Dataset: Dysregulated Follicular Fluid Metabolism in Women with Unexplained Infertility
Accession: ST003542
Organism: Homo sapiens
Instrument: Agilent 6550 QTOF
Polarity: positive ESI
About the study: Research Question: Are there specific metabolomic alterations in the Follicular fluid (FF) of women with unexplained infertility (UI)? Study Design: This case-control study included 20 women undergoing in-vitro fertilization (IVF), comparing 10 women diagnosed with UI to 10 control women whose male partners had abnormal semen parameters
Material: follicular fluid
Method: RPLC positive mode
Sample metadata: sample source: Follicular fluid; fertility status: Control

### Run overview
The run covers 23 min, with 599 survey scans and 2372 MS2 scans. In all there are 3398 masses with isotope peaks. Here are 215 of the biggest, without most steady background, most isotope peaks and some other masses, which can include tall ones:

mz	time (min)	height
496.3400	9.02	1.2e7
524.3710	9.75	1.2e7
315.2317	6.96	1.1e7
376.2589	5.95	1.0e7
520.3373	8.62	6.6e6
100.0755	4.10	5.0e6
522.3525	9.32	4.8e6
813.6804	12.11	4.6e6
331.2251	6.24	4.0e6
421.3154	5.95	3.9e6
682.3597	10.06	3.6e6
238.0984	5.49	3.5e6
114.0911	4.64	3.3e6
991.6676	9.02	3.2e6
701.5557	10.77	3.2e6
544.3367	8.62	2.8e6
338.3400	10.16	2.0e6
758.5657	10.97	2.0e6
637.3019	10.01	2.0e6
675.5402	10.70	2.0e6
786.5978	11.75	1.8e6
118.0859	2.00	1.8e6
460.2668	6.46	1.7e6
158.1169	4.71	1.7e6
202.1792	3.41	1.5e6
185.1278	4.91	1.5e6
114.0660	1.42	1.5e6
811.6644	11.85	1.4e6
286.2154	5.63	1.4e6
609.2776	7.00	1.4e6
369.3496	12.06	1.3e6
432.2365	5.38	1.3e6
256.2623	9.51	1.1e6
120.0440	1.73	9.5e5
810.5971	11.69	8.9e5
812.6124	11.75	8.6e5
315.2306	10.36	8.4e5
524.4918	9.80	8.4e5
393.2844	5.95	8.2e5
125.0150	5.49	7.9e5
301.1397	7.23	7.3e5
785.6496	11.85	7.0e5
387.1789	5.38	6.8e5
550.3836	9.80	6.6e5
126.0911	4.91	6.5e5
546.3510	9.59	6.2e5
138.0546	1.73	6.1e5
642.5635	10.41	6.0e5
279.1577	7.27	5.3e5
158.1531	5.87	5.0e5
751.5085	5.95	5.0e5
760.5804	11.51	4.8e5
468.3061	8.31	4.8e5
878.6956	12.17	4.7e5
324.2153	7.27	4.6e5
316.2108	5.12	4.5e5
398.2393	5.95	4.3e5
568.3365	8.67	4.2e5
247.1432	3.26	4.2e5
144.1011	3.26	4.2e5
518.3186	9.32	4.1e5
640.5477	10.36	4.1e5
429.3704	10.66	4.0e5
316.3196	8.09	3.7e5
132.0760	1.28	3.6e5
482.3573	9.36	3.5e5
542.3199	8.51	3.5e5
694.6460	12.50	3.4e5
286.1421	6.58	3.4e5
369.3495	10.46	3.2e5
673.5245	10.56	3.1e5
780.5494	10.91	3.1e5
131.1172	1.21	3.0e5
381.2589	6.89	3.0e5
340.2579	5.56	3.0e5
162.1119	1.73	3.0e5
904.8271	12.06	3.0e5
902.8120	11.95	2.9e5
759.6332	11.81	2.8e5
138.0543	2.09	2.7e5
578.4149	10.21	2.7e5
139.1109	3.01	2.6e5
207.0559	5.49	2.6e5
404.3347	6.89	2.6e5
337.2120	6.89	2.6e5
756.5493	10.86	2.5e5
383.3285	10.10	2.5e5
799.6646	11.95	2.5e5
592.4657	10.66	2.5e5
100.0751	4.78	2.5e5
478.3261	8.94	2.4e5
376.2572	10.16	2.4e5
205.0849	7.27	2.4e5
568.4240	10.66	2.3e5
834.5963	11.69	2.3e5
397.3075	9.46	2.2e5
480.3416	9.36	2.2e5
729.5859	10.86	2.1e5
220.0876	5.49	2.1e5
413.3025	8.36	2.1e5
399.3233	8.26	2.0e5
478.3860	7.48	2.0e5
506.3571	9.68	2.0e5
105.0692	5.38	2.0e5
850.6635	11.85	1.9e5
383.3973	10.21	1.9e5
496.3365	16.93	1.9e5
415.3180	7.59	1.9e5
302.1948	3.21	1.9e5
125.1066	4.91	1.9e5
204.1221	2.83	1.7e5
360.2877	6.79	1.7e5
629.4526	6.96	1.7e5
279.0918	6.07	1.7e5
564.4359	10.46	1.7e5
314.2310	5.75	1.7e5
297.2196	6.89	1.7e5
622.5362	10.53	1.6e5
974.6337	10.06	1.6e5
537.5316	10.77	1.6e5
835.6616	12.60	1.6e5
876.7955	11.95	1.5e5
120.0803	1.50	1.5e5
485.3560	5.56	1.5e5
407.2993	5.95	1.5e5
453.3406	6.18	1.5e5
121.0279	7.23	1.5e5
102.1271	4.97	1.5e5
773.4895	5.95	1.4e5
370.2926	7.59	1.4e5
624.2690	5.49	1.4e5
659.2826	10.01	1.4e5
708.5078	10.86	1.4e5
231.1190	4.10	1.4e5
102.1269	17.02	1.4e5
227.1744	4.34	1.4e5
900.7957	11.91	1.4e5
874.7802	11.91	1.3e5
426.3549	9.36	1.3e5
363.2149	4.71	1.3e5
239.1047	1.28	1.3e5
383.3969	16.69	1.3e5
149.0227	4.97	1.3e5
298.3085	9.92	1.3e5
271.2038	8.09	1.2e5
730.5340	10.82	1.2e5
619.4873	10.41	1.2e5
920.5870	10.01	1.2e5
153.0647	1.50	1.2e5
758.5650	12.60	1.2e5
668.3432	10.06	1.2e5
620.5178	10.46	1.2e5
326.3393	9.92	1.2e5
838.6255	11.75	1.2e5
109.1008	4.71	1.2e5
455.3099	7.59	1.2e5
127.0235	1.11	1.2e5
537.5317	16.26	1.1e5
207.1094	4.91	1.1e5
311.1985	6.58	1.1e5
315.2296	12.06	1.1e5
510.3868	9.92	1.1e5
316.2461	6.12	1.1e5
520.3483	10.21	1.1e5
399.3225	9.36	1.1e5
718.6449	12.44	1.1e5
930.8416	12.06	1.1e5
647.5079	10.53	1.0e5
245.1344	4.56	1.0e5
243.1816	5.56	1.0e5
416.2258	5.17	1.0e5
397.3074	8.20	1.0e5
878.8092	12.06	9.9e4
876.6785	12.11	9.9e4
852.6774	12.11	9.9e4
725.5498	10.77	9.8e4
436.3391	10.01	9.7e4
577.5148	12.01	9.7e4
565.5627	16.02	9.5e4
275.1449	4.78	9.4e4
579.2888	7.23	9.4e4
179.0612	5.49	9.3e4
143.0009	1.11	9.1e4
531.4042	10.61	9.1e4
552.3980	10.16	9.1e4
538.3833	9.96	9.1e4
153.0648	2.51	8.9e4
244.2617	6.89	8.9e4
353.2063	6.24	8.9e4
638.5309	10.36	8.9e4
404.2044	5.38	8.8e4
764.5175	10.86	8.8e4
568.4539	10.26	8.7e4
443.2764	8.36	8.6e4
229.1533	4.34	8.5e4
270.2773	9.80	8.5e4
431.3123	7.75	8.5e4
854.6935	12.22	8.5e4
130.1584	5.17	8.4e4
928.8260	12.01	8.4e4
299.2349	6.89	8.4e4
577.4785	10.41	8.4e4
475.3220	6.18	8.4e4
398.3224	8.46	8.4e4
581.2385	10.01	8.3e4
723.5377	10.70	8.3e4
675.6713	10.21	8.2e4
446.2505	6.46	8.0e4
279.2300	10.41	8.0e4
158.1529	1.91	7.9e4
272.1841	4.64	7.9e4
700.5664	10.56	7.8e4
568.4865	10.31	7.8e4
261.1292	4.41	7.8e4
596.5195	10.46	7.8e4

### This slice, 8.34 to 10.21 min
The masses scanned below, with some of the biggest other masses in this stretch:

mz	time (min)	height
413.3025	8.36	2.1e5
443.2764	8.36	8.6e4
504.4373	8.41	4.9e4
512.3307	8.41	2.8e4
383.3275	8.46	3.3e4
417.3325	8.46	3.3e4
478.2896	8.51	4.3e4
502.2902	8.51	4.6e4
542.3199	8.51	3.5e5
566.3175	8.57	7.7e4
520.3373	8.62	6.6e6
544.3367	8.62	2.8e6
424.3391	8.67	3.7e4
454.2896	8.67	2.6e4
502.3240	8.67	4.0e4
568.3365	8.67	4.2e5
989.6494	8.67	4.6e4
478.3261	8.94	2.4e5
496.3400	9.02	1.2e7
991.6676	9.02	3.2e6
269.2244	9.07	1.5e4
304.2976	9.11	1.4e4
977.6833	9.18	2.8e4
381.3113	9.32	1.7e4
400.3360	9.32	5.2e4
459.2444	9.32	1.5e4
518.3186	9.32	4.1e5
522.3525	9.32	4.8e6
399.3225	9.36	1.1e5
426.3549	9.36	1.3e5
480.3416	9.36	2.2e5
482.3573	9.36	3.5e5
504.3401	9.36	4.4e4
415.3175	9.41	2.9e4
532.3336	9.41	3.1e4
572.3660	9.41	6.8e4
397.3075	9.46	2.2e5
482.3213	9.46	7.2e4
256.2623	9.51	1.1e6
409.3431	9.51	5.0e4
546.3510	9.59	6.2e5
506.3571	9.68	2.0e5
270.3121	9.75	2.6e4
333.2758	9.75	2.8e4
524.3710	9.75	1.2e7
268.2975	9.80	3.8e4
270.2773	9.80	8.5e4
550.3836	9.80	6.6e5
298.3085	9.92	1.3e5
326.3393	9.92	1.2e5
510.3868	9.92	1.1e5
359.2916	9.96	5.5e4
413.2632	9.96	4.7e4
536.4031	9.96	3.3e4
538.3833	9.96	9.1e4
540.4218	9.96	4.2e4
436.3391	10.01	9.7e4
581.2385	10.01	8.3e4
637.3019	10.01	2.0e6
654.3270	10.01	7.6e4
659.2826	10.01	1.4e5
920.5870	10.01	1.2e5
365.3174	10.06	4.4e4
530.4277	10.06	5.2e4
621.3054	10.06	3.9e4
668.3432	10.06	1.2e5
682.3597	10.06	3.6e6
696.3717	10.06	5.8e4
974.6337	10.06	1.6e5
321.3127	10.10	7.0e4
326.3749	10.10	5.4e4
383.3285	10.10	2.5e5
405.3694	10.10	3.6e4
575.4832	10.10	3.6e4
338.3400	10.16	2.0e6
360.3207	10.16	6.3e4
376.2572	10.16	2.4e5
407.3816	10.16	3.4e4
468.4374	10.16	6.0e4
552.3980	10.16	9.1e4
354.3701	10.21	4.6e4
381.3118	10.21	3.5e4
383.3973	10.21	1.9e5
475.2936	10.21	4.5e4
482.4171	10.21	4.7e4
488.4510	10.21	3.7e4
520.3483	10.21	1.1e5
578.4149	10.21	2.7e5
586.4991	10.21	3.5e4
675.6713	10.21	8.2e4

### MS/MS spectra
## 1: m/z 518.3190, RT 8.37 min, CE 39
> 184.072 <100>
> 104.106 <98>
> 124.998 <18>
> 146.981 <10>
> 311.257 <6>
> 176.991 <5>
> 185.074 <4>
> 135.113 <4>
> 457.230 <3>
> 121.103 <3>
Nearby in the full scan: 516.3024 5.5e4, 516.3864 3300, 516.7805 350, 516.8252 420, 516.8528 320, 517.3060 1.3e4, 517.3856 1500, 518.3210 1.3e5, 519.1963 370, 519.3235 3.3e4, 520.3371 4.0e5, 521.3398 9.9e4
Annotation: Likely formula C26H48NO7P ([M+H]+, ion C26H49NO7P+). Confidence 0.87.
Assigned peaks: 104.106: C5H14NO+; 124.998: C2H6O4P+; 184.072: C5H15NO4P+; 311.257: C19H35O3+

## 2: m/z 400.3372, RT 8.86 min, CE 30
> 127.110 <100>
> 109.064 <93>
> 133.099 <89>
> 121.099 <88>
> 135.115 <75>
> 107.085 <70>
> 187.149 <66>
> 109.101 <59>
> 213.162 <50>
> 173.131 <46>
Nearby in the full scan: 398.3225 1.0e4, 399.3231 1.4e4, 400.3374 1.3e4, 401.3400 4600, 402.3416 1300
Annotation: Best ion formula, uncertain: C23H46NO4+. A better scan would help confirm this. Confidence 0.69.
Assigned peaks: 107.085: C8H11+; 109.064: C7H9O+; 109.101: C8H13+; 127.110: C8H15O+; 133.099: C10H13+; 135.115: C10H15+; 173.131: C13H17+; 213.162: C16H21+

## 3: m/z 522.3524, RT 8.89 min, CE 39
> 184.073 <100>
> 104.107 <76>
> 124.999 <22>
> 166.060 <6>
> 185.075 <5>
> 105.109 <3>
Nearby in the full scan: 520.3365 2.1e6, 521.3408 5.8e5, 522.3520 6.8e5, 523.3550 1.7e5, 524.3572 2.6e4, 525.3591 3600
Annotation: lysophosphatidylcholine; LPC 18:1; C26H52NO7P; [M+H]+.
Assigned peaks: 104.107: C5H14NO+; 124.999: C2H6O4P+; 184.073: C5H15NO4P+

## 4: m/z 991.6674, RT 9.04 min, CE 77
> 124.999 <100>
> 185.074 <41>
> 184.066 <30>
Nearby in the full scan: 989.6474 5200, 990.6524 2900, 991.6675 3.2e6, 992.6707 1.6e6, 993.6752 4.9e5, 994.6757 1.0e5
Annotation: Likely the lipid LPC 16:0 (C24H50NO7P, [2M+H]+). This ion alone may not settle the call. Confidence 0.72.
Assigned peaks: 124.999: C2H6O4P+

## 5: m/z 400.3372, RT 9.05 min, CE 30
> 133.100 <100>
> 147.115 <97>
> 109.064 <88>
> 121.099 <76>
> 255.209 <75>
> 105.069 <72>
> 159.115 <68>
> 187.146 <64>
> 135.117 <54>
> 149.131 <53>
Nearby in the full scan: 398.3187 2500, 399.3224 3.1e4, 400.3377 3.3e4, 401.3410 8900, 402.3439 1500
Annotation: Best ion formula, uncertain: C23H46NO4+. A better scan would help confirm this. Confidence 0.80.
Assigned peaks: 105.069: C8H9+; 109.064: C7H9O+; 133.100: C10H13+; 147.115: C11H15+; 149.131: C11H17+; 187.146: C14H19+

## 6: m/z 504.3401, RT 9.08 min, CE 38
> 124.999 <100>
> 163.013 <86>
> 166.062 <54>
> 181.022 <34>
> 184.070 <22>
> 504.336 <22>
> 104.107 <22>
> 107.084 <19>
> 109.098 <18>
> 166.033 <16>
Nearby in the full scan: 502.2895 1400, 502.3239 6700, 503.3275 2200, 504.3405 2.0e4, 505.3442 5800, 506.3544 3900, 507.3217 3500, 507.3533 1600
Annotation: Low-mass fragments fit 104.107 C5H14NO+.

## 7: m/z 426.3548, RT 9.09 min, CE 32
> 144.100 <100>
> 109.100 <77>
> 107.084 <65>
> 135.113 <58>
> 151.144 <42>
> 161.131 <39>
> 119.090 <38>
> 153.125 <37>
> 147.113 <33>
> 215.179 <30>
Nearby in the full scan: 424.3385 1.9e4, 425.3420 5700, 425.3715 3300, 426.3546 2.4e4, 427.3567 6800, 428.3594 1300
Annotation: Best ion formula, uncertain: C25H48NO4+. A better scan would help confirm this. Some main peaks are unassigned, so the spectrum may be mixed.

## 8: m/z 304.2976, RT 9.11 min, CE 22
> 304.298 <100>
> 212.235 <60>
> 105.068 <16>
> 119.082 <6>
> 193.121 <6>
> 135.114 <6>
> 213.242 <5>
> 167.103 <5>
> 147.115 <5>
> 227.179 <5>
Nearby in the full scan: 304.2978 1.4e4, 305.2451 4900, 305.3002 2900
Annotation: Tentatively Benzododecinium, CCCCCCCCCCCC[N+](C)(C)Cc1ccccc1 or a related isomer (C21H38N, [M]+). Confidence 0.61.
Assigned peaks: 105.068: C8H9+; 147.115: C11H15+; 212.235: C14H30N+ (loss of C7H8); 304.298: C21H38N+ (precursor)

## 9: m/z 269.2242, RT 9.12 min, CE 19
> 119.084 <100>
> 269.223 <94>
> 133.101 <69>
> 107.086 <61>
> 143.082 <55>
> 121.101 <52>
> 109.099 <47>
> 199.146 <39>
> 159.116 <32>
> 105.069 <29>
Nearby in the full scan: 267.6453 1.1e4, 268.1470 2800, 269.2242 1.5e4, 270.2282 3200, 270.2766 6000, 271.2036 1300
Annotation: Low-mass fragments fit 159.116 C12H15+, 133.101 C10H13+, 121.101 C9H13+, 107.086 C8H11+, 105.069 C8H9+.

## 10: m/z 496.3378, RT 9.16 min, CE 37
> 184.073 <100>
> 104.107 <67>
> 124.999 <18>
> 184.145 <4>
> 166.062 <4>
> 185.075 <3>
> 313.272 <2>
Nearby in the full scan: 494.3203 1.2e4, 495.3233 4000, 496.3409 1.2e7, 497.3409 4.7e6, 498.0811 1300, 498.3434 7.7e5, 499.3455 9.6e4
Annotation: [M+H]+ of LPC 16:0, C24H50NO7P (rule-based lipid annotation).
Assigned peaks: 104.107: C5H14NO+; 124.999: C2H6O4P+; 184.073: C5H15NO4P+

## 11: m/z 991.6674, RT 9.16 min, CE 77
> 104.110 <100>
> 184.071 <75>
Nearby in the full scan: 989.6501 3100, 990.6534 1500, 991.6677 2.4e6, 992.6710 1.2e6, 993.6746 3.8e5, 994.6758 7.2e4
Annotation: The ion is C48H101N2O14P2+. This ion alone may not settle the call. Some main peaks are unassigned, so the spectrum may be mixed.

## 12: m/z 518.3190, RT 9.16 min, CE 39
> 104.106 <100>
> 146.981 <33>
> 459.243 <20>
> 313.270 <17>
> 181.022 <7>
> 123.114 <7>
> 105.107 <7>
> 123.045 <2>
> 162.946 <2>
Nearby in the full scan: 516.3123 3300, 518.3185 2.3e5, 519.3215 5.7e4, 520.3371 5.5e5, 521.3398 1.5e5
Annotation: [M+Na]+ of LPC 16:0, C24H50NO7P; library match, given at the level the spectrum supports.
Assigned peaks: 104.106: C5H14NO+; 146.981: C2H5NaO4P+; 313.270: C19H37O3+; 459.243: C21H41NaO7P+ (loss of C3H9N)

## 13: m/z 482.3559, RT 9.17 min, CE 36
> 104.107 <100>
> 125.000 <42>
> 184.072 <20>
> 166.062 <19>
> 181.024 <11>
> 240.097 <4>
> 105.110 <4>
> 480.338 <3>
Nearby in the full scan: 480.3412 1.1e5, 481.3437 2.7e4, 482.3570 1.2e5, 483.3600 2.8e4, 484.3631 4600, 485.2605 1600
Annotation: C24H52NO6P, seen as [M+H]+: LPC O-16:0. Branching and the place of the chain on the backbone are not determined.
Assigned peaks: 104.107: C5H14NO+; 125.000: C2H6O4P+; 181.024: C5H10O5P+; 184.072: C5H15NO4P+; 240.097: C8H19NO5P+

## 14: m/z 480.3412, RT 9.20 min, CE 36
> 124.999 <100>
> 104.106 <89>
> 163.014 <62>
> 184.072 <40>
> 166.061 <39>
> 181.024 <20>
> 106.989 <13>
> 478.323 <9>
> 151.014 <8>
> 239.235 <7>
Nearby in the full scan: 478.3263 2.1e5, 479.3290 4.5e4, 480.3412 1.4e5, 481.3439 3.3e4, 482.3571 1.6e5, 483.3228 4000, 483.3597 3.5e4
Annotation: Tentative: LPC O-16:1 (C24H50NO6P, [M+H]+).
Assigned peaks: 104.106: C5H14NO+; 124.999: C2H6O4P+; 166.061: C5H13NO3P+; 184.072: C5H15NO4P+

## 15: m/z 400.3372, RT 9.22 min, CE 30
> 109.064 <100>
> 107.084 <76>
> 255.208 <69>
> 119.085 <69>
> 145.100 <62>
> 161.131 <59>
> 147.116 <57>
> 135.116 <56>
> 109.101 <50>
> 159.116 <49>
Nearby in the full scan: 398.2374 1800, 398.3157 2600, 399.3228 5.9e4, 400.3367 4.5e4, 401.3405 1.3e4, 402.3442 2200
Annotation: Best ion formula, uncertain: C23H46NO4+. A better scan would help confirm this. Confidence 0.79.
Assigned peaks: 107.084: C8H11+; 109.064: C7H9O+; 109.101: C8H13+; 119.085: C9H11+; 135.116: C10H15+; 145.100: C11H13+; 147.116: C11H15+; 159.116: C12H15+; 161.131: C12H17+

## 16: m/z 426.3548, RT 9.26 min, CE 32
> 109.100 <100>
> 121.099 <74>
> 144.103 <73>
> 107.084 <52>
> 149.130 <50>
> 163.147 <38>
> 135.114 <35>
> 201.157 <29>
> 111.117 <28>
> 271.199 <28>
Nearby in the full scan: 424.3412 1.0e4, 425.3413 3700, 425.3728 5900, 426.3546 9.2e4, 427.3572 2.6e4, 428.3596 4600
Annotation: Best ion formula, uncertain: C25H48NO4+.

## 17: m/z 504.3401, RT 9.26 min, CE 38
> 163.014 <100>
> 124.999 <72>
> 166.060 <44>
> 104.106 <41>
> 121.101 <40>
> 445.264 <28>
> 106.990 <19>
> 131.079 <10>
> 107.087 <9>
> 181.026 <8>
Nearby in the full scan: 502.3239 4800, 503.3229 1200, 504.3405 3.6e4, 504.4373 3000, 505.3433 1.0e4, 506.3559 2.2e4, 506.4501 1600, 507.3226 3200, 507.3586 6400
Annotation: Appears at about the same time as scan 13, and the two masses fit one molecule, C24H52NO6P, as [M+H]+ there and [M+Na]+ here. Likely the lipid LPC O-16:0 (C24H52NO6P, [M+Na]+). This ion alone may not settle the call. Confidence 0.85.
Assigned peaks: 104.106: C5H14NO+; 445.264: C21H43NaO6P+ (loss of C3H9N)

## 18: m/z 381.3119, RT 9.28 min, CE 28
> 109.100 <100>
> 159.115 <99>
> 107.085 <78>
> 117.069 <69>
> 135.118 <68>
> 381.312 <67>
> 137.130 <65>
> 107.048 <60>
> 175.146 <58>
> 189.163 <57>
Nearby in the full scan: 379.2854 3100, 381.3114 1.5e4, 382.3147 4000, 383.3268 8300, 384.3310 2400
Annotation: The ion is C27H41O+. This ion alone may not settle the call.

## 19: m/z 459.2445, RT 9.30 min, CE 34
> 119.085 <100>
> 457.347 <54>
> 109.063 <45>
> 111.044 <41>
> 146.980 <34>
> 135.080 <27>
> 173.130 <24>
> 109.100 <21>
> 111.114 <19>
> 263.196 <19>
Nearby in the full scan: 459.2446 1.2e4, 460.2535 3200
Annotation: Elutes with scan 12, whose fragments include this mass, so it may be a piece broken off in the ion source. From this scan alone: Low-mass fragments fit 135.080 C9H11O+, 119.085 C9H11+, 111.044 C6H7O2+, 109.100 C8H13+.

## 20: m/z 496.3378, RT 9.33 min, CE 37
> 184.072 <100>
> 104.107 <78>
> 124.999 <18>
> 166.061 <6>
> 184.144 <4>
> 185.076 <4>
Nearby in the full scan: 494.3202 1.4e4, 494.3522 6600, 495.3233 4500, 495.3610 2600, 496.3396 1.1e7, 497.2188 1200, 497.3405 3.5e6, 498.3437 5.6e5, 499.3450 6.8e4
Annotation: lysophosphatidylcholine; LPC 16:0; C24H50NO7P; [M+H]+.
Assigned peaks: 104.107: C5H14NO+; 124.999: C2H6O4P+; 166.061: C5H13NO3P+; 184.072: C5H15NO4P+

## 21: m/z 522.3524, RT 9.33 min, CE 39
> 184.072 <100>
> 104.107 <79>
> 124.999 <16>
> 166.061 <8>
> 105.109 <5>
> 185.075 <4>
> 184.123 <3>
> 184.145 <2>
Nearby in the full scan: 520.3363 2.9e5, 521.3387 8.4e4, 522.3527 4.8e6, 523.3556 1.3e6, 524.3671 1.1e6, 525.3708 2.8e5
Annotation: lysophosphatidylcholine; LPC 18:1; C26H52NO7P; [M+H]+.
Assigned peaks: 104.107: C5H14NO+; 124.999: C2H6O4P+; 184.072: C5H15NO4P+

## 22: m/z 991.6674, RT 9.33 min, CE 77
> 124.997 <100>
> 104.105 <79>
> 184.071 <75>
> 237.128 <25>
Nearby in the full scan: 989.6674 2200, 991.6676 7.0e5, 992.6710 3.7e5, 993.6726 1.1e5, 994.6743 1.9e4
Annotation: Tentatively the lipid LPC 16:0 (C24H50NO7P, [2M+H]+). This ion alone may not settle the call. Confidence 0.68.
Assigned peaks: 124.997: C4HN2O3+

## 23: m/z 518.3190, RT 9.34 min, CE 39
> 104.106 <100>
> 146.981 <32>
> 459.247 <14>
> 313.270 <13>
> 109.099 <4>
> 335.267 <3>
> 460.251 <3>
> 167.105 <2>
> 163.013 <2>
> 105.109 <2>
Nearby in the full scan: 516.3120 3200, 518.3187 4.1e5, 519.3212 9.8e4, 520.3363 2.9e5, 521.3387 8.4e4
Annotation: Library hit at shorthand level: LPC 16:0 | C24H50NO7P | [M+Na]+.
Assigned peaks: 104.106: C5H14NO+; 146.981: C2H5NaO4P+; 313.270: C19H37O3+; 459.247: C21H41NaO7P+ (loss of C3H9N)

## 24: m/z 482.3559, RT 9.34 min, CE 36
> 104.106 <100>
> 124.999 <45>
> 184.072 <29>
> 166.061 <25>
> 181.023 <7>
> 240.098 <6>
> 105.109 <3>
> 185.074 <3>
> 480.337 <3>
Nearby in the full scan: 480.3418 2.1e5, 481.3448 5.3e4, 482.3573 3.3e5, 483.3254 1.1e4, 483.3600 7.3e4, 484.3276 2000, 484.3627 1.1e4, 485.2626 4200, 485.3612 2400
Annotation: LPC O-16:0, C24H52NO6P, [M+H]+ (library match).
Assigned peaks: 104.106: C5H14NO+; 124.999: C2H6O4P+; 184.072: C5H15NO4P+; 240.098: C8H19NO5P+

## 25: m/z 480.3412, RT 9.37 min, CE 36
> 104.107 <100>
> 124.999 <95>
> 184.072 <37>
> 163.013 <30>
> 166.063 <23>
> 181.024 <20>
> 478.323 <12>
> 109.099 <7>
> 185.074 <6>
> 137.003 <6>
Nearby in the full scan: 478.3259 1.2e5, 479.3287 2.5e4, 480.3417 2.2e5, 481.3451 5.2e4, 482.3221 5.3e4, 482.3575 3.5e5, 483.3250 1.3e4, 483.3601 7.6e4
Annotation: Tentative: LPC O-16:1 (C24H50NO6P, [M+H]+). Double-bond position and branching are not determined.
Assigned peaks: 104.107: C5H14NO+; 124.999: C2H6O4P+; 166.063: C5H13NO3P+; 181.024: C5H10O5P+; 184.072: C5H15NO4P+

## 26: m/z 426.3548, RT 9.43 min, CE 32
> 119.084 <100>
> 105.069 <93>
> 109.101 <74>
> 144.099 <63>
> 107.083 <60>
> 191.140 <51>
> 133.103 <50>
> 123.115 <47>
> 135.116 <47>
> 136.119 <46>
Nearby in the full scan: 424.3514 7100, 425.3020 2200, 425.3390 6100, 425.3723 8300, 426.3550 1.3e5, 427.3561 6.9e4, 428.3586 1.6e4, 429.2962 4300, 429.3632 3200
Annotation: The ion is C25H48NO4+. A better scan would help confirm this. Some main peaks are unassigned, so the spectrum may be mixed.

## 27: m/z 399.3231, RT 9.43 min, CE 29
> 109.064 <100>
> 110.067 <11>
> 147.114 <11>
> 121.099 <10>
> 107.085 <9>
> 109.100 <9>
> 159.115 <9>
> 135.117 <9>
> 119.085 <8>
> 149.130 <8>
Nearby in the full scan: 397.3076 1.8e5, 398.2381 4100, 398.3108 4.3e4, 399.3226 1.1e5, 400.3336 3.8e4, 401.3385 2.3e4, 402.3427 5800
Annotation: Likely formula C27H42O2 ([M+H]+, ion C27H43O2+). Confidence 0.87.
Assigned peaks: 107.085: C8H11+; 109.064: C7H9O+; 109.100: C8H13+; 119.085: C9H11+; 121.099: C9H13+; 149.130: C11H17+; 159.115: C12H15+
Possible structures for C27H42O2 [M+H]+ (probability): 8% CC(C)CCC(=O)C(C)C1CCC2C3CCC4=CC(=O)CCC4(C)C3CCC12C; 4% 3-oxocholest-4-en-26-al, CC(C=O)CCCC(C)C1CCC2C3CCC4=CC(=O)CCC4(C)C3CCC12C; 88% something else

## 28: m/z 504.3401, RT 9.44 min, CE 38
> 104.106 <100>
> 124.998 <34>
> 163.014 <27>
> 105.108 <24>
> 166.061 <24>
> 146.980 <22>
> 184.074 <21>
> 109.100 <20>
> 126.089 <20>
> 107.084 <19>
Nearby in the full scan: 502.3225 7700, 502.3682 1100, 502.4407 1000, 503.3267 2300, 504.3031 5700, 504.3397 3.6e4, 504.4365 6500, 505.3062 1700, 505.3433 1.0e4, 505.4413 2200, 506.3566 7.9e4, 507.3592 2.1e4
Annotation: This mass peaks at the same time as that of scan 13, and together they fit one molecule, C24H52NO6P, as [M+H]+ there and [M+Na]+ here. Likely the lipid LPC O-16:0 (C24H52NO6P, [M+Na]+). This ion alone may not settle the call. Confidence 0.85.
Assigned peaks: 104.106: C5H14NO+; 109.100: C8H13+; 126.089: C5H13NNaO+; 146.980: C2H5NaO4P+

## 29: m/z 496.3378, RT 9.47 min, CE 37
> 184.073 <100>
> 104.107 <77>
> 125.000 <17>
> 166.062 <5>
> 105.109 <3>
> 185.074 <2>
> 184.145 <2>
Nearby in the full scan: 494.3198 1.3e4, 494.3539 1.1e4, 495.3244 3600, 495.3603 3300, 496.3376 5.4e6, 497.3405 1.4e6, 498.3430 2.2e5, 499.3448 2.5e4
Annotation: Lipid: LPC 16:0 (C24H50NO7P, [M+H]+).
Assigned peaks: 104.107: C5H14NO+; 125.000: C2H6O4P+; 166.062: C5H13NO3P+

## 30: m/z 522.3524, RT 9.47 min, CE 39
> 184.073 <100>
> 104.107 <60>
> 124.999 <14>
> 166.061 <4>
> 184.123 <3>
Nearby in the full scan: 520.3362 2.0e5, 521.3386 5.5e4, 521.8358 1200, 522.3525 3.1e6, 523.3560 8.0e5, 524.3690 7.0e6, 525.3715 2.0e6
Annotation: lysophosphatidylcholine; LPC 18:1; C26H52NO7P; [M+H]+. The chain is known only by its carbons and double bonds.
Assigned peaks: 104.107: C5H14NO+; 124.999: C2H6O4P+; 184.073: C5H15NO4P+

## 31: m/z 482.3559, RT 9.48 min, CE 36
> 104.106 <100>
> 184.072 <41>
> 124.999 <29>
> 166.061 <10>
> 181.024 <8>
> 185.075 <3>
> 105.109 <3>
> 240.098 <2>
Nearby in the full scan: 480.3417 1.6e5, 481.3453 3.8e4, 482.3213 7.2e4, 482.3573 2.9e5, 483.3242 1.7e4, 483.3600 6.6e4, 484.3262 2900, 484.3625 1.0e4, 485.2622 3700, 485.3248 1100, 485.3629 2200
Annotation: [M+H]+ of LPC O-16:0, C24H52NO6P; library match, given at the level the spectrum supports. Alternative with the same formula: PC O-16:0.
Assigned peaks: 104.106: C5H14NO+; 124.999: C2H6O4P+; 184.072: C5H15NO4P+; 240.098: C8H19NO5P+

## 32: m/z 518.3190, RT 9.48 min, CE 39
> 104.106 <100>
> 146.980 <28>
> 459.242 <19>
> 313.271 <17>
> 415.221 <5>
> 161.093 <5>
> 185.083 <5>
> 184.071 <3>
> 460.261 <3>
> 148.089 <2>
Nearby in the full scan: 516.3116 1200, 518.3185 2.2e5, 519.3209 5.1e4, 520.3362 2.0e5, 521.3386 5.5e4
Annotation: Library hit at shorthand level: LPC 16:0 | C24H50NO7P | [M+Na]+.
Assigned peaks: 104.106: C5H14NO+; 146.980: C2H5NaO4P+; 313.271: C19H37O3+; 415.221: C19H37NaO6P+

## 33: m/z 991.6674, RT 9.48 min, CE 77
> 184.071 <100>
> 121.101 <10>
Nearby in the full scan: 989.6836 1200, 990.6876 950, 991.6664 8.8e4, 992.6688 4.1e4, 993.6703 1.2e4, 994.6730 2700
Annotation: Tentatively the lipid LPC 16:0 (C24H50NO7P, [2M+H]+). This ion alone may not settle the call. Confidence 0.68.
Assigned peaks: 121.101: C9H13+

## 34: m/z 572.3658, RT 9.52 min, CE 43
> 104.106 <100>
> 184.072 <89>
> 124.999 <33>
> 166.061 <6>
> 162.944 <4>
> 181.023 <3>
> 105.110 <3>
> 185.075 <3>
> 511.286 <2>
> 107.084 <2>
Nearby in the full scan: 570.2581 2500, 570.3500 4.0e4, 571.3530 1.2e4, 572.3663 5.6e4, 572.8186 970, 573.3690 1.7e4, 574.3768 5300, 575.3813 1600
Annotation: Tentatively the lipid LPC 22:4 (C30H54NO7P, [M+H]+). Confidence 0.50.
Assigned peaks: 104.106: C5H14NO+; 124.999: C2H6O4P+; 166.061: C5H13NO3P+; 184.072: C5H15NO4P+

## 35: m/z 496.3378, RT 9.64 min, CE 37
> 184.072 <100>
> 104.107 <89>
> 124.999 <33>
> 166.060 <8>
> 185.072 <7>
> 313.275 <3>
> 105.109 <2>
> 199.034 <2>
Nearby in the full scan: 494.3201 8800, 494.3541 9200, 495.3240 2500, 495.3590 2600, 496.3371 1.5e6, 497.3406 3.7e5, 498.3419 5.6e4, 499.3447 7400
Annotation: Level 3: LPC 16:0 | C24H50NO7P | [M+H]+.
Assigned peaks: 104.107: C5H14NO+; 124.999: C2H6O4P+; 184.072: C5H15NO4P+

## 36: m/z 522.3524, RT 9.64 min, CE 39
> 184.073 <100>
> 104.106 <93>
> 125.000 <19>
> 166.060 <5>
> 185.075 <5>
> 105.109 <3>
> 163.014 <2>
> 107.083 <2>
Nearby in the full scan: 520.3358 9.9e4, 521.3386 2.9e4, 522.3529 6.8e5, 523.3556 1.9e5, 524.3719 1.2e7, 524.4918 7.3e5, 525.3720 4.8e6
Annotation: LPC 18:1, C26H52NO7P, [M+H]+; lysophosphatidylcholine by its class-specific fragments.
Assigned peaks: 104.106: C5H14NO+; 125.000: C2H6O4P+; 184.073: C5H15NO4P+

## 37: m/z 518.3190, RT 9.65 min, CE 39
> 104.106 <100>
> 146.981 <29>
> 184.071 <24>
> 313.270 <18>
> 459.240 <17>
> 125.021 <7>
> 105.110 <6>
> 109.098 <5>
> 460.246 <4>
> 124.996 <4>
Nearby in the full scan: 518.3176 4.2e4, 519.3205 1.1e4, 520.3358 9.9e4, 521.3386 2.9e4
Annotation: Level 3: C24H50NO7P | [M+Na]+ | LPC 16:0 or isomer.
Assigned peaks: 104.106: C5H14NO+; 146.981: C2H5NaO4P+; 313.270: C19H37O3+

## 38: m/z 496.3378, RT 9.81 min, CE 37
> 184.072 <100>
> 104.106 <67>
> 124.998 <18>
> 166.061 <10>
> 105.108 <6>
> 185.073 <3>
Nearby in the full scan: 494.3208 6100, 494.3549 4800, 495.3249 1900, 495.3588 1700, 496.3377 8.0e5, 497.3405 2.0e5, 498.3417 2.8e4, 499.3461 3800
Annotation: [M+H]+ of LPC 16:0, C24H50NO7P (rule-based lipid annotation). The spectrum gives chain length, not branching or attachment site.
Assigned peaks: 104.106: C5H14NO+; 184.072: C5H15NO4P+

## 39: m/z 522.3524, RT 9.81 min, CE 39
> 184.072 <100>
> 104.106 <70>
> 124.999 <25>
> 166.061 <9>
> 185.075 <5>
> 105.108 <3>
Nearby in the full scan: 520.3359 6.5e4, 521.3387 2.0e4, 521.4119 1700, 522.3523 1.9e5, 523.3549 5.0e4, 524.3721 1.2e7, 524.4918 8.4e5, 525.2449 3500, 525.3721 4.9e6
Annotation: Lipid: LPC 18:1 (C26H52NO7P, [M+H]+).
Assigned peaks: 104.106: C5H14NO+; 124.999: C2H6O4P+; 184.072: C5H15NO4P+

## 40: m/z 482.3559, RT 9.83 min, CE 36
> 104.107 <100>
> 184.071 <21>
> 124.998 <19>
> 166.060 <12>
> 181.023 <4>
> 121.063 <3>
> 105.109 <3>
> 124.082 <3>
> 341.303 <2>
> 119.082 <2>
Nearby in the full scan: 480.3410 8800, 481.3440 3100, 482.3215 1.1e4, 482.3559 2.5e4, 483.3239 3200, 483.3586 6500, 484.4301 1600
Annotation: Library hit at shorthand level: LPC O-16:0 | C24H52NO6P | [M+H]+. The spectrum does not separate it from PC O-16:0.
Assigned peaks: 104.107: C5H14NO+; 124.998: C2H6O4P+; 184.071: C5H15NO4P+

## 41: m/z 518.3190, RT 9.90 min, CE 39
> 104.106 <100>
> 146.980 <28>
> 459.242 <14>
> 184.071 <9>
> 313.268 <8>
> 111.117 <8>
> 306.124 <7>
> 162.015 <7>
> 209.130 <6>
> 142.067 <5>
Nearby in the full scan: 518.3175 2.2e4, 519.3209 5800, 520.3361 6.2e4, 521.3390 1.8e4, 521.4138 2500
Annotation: Likely the lipid LPC 16:0 (C24H50NO7P, [M+Na]+). Confidence 0.89.
Assigned peaks: 104.106: C5H14NO+; 146.980: C2H5NaO4P+

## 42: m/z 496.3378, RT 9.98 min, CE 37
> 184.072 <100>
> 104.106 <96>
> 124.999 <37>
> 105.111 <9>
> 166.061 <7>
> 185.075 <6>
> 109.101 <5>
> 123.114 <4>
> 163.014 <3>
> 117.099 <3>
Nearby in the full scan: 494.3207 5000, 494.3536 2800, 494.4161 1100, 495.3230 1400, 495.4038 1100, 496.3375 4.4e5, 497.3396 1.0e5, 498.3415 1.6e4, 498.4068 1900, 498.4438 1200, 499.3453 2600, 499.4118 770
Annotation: [M+H]+ of LPC 16:0, C24H50NO7P (rule-based lipid annotation).
Assigned peaks: 104.106: C5H14NO+; 109.101: C8H13+; 124.999: C2H6O4P+; 184.072: C5H15NO4P+

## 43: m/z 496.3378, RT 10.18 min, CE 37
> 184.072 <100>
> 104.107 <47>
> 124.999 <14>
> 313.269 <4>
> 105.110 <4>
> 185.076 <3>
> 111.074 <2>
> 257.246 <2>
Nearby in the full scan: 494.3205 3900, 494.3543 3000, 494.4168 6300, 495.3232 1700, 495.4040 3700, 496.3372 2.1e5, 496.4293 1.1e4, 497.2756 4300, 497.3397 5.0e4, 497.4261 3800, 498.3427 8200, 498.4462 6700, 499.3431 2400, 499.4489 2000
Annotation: LPC 16:0, C24H50NO7P, [M+H]+; lysophosphatidylcholine by its class-specific fragments.
Assigned peaks: 104.107: C5H14NO+; 124.999: C2H6O4P+; 184.072: C5H15NO4P+

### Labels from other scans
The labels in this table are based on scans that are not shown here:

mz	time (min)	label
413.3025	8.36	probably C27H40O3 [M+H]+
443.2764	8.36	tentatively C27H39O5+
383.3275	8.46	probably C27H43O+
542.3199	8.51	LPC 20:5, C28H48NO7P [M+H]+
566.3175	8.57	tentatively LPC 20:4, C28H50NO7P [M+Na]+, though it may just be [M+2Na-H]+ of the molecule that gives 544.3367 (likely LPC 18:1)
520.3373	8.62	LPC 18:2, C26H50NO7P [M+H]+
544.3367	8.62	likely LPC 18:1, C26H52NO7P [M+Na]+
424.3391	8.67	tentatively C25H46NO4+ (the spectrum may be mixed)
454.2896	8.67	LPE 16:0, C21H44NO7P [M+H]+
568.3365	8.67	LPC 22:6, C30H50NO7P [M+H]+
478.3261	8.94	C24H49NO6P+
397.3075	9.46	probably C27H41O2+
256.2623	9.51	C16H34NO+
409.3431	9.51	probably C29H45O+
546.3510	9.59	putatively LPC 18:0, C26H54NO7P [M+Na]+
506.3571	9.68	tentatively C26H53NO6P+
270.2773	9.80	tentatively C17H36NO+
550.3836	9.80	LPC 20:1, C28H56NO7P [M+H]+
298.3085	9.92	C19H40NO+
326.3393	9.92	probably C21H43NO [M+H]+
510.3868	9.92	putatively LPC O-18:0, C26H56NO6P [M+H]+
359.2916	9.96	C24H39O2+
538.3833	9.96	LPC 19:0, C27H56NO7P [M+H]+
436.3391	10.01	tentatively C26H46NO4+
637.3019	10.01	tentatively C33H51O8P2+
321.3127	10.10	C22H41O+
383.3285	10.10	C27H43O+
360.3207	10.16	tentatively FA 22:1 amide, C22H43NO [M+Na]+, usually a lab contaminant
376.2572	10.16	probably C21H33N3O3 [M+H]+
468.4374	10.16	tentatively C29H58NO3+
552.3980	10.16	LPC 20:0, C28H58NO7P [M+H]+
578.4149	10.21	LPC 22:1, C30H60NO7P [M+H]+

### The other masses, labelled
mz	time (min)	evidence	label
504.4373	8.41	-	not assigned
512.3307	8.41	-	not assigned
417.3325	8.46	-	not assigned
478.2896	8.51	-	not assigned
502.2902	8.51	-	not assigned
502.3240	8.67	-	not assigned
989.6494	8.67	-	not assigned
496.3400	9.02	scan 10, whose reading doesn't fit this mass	not assigned
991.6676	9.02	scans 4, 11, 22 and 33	likely LPC 16:0, C24H50NO7P [2M+H]+
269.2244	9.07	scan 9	not assigned
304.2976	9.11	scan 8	tentatively Benzododecinium or an isomer, C21H38N [M]+, usually a lab contaminant
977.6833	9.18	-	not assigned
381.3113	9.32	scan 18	probably C27H41O+
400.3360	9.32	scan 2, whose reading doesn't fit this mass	not assigned
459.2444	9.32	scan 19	not assigned
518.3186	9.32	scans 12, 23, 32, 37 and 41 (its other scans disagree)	putatively LPC 16:0, C24H50NO7P [M+Na]+
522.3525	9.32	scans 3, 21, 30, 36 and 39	LPC 18:1, C26H52NO7P [M+H]+
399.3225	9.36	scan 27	probably C27H42O2 [M+H]+
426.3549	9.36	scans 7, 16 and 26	tentatively C25H48NO4+ (the spectrum may be mixed)
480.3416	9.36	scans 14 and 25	tentatively LPC O-16:1 or an isomer, C24H50NO6P [M+H]+
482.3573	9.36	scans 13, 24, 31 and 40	putatively LPC O-16:0, C24H52NO6P [M+H]+
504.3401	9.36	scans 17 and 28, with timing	probably [M+Na]+ of the molecule that gives 482.3573 (putatively LPC O-16:0)
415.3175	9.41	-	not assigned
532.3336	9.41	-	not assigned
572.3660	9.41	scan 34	tentatively LPC 22:4, C30H54NO7P [M+H]+
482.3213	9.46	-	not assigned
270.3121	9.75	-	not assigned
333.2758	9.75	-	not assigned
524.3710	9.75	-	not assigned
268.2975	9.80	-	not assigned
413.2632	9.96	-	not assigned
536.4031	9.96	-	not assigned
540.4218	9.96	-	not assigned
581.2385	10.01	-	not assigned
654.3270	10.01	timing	probably [M+NH4]+ of the molecule that gives 637.3019 (tentatively C33H50O8P2)
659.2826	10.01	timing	probably [M+Na]+ of the molecule that gives 637.3019 (tentatively C33H50O8P2)
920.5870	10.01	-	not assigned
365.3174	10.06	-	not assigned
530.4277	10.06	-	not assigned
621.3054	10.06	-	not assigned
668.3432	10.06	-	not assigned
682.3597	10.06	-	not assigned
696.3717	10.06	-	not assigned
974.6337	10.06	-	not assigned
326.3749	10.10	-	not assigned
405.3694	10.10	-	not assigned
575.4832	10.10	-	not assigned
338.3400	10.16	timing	probably [M+H]+ of the molecule that gives 360.3207 (tentatively FA 22:1 amide), usually a lab contaminant
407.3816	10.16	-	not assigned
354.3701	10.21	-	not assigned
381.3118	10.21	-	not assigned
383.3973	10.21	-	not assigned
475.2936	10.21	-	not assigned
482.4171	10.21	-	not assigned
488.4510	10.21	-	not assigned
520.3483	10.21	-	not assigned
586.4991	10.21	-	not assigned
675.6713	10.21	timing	probably [2M+H]+ of the molecule that gives 360.3207 (tentatively FA 22:1 amide), usually a lab contaminant

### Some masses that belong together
- At 9.36 min, 2 masses probably come from one molecule, putatively LPC O-16:0 (C24H52NO6P): 482.3573 [M+H]+ and 504.3401 [M+Na]+.
- At 10.01 min, 3 masses probably come from one molecule, C33H50O8P2: 637.3019 [M+H]+, 659.2826 [M+Na]+ and 654.3270 [M+NH4]+.
- At 10.16 min, 3 masses probably come from one molecule, tentatively FA 22:1 amide (C22H43NO), usually a lab contaminant: 360.3207 [M+Na]+, 338.3400 [M+H]+ and 675.6713 [2M+H]+.